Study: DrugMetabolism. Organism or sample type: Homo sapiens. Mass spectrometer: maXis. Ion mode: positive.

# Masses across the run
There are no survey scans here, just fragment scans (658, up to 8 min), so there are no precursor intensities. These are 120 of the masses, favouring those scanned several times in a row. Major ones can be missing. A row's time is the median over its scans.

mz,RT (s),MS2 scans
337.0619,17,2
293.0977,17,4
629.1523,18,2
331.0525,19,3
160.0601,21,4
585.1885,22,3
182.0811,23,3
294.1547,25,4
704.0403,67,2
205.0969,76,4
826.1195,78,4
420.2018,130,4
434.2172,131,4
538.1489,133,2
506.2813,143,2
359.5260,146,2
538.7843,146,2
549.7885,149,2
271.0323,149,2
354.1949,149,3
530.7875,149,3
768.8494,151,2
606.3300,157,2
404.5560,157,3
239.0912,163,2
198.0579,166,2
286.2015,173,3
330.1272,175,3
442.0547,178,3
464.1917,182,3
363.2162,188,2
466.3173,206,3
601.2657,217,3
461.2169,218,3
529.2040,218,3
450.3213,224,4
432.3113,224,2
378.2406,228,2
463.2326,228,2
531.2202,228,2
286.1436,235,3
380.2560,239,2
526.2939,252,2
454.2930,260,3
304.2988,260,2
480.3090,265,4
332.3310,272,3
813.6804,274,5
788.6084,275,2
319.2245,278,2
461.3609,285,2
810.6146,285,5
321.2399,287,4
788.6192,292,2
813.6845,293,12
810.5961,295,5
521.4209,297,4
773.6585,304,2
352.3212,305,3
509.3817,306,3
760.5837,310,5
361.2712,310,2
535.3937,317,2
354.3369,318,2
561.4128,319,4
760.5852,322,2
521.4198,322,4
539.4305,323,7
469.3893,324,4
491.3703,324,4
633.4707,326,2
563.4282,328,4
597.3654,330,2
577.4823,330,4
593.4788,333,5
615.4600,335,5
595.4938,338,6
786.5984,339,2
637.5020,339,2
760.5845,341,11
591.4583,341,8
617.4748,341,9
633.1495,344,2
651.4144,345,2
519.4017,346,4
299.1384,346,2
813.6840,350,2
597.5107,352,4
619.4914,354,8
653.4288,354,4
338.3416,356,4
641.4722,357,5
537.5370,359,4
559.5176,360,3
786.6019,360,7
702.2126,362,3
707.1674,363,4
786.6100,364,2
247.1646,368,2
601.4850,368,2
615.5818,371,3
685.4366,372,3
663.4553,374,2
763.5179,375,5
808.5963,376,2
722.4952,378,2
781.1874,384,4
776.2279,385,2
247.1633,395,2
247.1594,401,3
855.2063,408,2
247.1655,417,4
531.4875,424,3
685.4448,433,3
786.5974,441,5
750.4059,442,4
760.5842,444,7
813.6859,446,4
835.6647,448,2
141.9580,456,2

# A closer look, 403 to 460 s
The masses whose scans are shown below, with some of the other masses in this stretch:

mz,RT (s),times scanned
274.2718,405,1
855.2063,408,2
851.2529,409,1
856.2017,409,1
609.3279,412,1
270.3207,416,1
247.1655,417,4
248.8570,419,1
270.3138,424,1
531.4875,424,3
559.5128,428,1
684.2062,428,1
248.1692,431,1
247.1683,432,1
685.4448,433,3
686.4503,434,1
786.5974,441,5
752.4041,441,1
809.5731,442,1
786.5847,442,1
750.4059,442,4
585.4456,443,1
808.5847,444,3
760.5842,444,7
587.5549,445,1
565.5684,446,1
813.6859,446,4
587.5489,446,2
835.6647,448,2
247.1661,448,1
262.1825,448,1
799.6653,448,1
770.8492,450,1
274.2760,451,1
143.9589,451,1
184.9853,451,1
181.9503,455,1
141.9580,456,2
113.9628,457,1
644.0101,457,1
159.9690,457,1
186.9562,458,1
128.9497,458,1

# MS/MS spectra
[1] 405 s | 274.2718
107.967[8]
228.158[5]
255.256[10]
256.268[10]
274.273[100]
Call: Tentative composition C16H36NO2+. A better scan would help confirm this.

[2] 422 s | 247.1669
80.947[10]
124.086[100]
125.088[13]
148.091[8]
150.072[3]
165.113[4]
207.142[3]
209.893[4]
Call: Tentative composition C12H19N6+. A better scan would help confirm this. (p = 0.90).
Peaks:
124.086: C6H10N3+

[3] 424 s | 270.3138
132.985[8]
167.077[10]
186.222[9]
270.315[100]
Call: Tentative composition C18H40N+.

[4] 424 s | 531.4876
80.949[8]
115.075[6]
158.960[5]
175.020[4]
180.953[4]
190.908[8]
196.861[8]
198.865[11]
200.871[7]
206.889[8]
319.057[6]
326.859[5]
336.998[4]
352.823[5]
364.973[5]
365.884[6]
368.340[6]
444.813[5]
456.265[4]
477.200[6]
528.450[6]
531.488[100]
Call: Ion formula C32H64N2NaO2+; adduct and structure open. Another ion of the same compound would help confirm this.

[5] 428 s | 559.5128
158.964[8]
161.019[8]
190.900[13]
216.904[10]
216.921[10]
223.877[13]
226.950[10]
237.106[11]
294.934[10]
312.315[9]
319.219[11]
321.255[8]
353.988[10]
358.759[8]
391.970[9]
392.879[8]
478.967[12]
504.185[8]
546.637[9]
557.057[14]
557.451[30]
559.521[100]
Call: Tentative composition C34H68N2NaO2+. Another ion of the same compound would help confirm this. Much of the strong signal is not assigned to this ion.

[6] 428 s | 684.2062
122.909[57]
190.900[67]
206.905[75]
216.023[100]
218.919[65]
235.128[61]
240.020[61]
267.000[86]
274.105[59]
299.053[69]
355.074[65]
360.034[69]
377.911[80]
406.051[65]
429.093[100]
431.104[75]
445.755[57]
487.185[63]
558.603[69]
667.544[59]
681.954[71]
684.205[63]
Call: Reads as siloxane background ion. A better scan would help confirm this. (p = 0.93)

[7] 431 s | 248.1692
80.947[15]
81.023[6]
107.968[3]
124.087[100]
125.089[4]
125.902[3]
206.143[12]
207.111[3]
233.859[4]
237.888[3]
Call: Tentative composition C12H19N6+. The selected precursor is its M+1 isotope peak. (p = 0.78)

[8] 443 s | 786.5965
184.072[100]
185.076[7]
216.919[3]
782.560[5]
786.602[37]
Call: Fragments are those of a phosphatidylcholine. Mass fits PC 36:2, C44H84NO8P, as [M+H]+.
Peaks:
786.602: C44H85NO8P+ (precursor)
184.072: C5H15NO4P+

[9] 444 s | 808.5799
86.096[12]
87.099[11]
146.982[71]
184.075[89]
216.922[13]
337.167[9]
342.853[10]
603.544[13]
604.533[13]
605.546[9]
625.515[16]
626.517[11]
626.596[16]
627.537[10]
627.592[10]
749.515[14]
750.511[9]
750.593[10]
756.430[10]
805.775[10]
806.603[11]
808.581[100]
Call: Elutes with scan 8, and together they fit one molecule, C44H84NO8P, as [M+H]+ there and [M+Na]+ here. That would make the ion C44H84NNaO8P+.
Peaks:
808.581: C44H84NNaO8P+ (precursor)
146.982: C2H5NaO4P+
86.096: C5H12N+

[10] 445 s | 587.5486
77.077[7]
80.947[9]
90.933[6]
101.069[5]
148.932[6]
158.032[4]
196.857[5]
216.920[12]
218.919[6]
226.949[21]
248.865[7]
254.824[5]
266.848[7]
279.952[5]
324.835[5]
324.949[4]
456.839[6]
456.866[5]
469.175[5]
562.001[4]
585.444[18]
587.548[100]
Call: Ion formula C36H72N2NaO2+; adduct and structure open. Another ion of the same compound would help confirm this.

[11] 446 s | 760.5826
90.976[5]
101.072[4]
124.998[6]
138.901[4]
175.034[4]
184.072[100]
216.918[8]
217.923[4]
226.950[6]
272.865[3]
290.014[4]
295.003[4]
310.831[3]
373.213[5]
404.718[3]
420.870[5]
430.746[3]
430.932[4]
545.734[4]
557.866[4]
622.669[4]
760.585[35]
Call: [M+H]+ of PC 34:1, C42H82NO8P (rule-based lipid annotation). Sum composition; the individual chains are not resolved.
Peaks:
184.072: C5H15NO4P+
175.034: C3H12O6P+
124.998: C2H6O4P+

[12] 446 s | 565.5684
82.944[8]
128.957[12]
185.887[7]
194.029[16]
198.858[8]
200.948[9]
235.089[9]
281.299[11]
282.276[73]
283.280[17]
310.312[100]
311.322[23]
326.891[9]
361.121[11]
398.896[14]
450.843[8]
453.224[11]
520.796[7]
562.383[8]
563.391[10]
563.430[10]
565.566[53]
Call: Tentatively N-[2-(hexadecanoylamino)ethyl]octadecanamide, CCCCCCCCCCCCCCCCCC(=O)NCCNC(=O)CCCCCCCCCCCCCCC or a related isomer (C36H72N2O2, [M+H]+). A better scan would help confirm this. (p = 0.69).
Peaks:
565.566: C36H73N2O2+ (precursor)
310.312: C20H40NO+
282.276: C18H36NO+

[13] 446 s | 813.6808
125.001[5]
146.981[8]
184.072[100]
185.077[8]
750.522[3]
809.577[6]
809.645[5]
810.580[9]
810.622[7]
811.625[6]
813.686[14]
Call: C47H94N2O6P+; most likely C47H93N2O6P as [M+H]+. No structure assigned. (p = 0.91).
Peaks:
813.686: C47H94N2O6P+ (precursor)
184.072: C5H15NO4P+

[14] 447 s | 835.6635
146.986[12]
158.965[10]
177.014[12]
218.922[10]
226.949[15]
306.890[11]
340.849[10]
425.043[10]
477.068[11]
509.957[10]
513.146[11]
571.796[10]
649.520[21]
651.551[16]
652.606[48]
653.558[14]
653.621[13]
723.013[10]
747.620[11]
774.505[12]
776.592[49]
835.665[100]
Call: Elutes with scan 13, and together they fit one molecule, C47H93N2O6P, as [M+H]+ there and [M+Na]+ here. From this scan alone: Tentative composition C49H92N2O6P+. A better scan would help confirm this.

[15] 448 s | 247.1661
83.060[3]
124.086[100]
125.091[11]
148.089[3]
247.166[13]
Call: Tentative composition C12H19N6+. A better scan would help confirm this. (p = 0.87).
Peaks:
247.166: C12H19N6+ (precursor)
124.086: C6H10N3+

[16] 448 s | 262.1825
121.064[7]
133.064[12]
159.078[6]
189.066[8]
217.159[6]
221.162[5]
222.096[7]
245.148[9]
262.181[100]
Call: Tentative composition C16H24NO2+. A better scan would help confirm this. (p = 0.64).
Peaks:
262.181: C16H24NO2+ (precursor)
217.159: C15H21O+ (CH3NO lost)
159.078: C11H11O+
133.064: C9H9O+
121.064: C8H9O+

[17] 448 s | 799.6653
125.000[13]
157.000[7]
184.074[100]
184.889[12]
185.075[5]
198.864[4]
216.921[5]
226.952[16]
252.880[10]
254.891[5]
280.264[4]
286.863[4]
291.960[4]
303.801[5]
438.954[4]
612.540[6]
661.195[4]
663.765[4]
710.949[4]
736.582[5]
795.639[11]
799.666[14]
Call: sphingomyelin; SM 41:2;O2; C46H91N2O6P; [M+H]+.
Peaks:
799.666: C46H92N2O6P+ (precursor)
280.264: C18H34NO+
125.000: C2H6O4P+

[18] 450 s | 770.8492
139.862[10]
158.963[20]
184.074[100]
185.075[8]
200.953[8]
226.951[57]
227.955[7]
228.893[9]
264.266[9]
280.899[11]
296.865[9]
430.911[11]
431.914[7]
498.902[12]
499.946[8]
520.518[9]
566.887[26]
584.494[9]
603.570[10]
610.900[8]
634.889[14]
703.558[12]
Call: Reads as salt cluster ion. A better scan would help confirm this. (p = 0.88)

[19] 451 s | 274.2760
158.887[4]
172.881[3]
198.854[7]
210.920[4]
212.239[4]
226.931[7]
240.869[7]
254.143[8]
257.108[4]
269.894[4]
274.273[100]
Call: Tentative composition C16H36NO2+. A better scan would help confirm this.

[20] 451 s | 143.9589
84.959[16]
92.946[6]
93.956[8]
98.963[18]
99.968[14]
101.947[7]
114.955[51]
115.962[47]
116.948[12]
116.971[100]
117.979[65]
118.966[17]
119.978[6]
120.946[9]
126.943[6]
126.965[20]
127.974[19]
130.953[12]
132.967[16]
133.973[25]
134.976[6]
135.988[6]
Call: Reads as inorganic or metal-containing ion. (p = 0.80)

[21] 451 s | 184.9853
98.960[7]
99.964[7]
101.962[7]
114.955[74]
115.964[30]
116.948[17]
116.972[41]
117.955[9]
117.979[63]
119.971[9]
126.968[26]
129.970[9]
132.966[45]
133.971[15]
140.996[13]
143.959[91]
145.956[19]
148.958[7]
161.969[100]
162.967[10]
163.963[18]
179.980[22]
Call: Reads as inorganic or metal-containing ion. (p = 0.80)

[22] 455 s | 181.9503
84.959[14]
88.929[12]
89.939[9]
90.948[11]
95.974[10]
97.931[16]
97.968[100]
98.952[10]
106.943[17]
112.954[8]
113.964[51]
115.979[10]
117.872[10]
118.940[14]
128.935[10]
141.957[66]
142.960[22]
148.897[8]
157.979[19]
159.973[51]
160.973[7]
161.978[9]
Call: Reads as inorganic or metal-containing ion. (p = 0.80)

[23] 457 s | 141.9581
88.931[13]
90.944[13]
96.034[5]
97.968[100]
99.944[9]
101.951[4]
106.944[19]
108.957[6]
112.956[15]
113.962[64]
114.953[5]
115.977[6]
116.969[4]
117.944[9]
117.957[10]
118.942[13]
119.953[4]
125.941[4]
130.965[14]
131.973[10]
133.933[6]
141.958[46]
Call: Reads as inorganic or metal-containing ion. (p = 0.80)

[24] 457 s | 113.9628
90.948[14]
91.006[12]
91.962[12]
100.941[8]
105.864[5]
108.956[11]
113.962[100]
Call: Likely iron adduct ion: FeC2H4NO+. A better scan would help confirm this. (p = 0.90)

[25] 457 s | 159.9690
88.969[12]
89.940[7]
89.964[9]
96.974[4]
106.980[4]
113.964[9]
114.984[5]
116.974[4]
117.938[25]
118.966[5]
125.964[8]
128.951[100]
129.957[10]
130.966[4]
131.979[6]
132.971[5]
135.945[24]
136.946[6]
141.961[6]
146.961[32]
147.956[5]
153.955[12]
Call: Reads as inorganic or metal-containing ion. (p = 0.80)

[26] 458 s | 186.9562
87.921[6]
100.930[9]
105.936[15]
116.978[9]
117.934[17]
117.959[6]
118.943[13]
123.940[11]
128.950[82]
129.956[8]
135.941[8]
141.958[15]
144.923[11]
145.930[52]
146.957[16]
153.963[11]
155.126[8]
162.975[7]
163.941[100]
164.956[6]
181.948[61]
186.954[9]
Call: Reads as inorganic or metal-containing ion. (p = 0.80)

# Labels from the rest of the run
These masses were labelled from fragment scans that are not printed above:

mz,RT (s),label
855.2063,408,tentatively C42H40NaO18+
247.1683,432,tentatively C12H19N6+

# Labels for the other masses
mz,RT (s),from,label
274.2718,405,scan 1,tentatively C16H36NO2+
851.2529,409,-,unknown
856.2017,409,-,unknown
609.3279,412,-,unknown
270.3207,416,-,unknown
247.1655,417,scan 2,tentatively C12H19N6+
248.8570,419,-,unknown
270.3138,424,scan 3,tentatively C18H40N+
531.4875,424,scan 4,probably C32H64N2NaO2+
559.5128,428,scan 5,tentatively C34H68N2NaO2+ (the spectrum may be mixed)
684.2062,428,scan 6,probably a siloxane background ion
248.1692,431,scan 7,perhaps an isotope peak of C12H19N6+
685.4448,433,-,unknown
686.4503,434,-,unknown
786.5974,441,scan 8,"PC 36:2, C44H84NO8P [M+H]+"
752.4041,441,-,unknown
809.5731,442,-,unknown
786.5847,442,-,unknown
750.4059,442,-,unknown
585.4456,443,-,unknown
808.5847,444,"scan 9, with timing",probably [M+Na]+ of the molecule that gives 786.5974 (PC 36:2)
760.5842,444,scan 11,"PC 34:1, C42H82NO8P [M+H]+"
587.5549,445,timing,"probably [M+Na]+ of the molecule that gives 565.5684 (tentatively N-[2-(hexadecanoylamino)ethyl]octadecanamide or an isomer), usually a lab contaminant"
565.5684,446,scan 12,"tentatively N-[2-(hexadecanoylamino)ethyl]octadecanamide or an isomer, C36H72N2O2 [M+H]+, usually a lab contaminant"
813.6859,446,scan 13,probably C47H93N2O6P [M+H]+
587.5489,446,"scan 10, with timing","probably [M+Na]+ of the molecule that gives 565.5684 (tentatively N-[2-(hexadecanoylamino)ethyl]octadecanamide or an isomer), usually a lab contaminant"
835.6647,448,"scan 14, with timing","tentatively C49H92N2O6P+, though it may just be [M+Na]+ of the molecule that gives 813.6859 (C47H93N2O6P)"
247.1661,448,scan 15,tentatively C12H19N6+
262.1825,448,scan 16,tentatively C16H24NO2+
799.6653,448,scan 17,"SM 41:2;O2, C46H91N2O6P [M+H]+"
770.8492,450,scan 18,probably a salt cluster ion
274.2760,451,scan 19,tentatively C16H36NO2+
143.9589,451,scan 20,probably an inorganic or metal-containing ion
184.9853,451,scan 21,probably an inorganic or metal-containing ion
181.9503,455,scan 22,probably an inorganic or metal-containing ion
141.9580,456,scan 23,probably an inorganic or metal-containing ion
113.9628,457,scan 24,probably an iron adduct ion
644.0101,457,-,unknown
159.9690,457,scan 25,probably an inorganic or metal-containing ion
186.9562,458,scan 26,probably an inorganic or metal-containing ion
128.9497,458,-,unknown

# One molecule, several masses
- At 441 s, 2 masses probably come from one molecule, PC 36:2 (C44H84NO8P): 786.5974 [M+H]+ and 808.5847 [M+Na]+.
- At 446 s, 3 masses probably come from one molecule, tentatively N-[2-(hexadecanoylamino)ethyl]octadecanamide or an isomer (C36H72N2O2), usually a lab contaminant: 565.5684 [M+H]+, 587.5489 [M+Na]+ and 587.5549 [M+Na]+.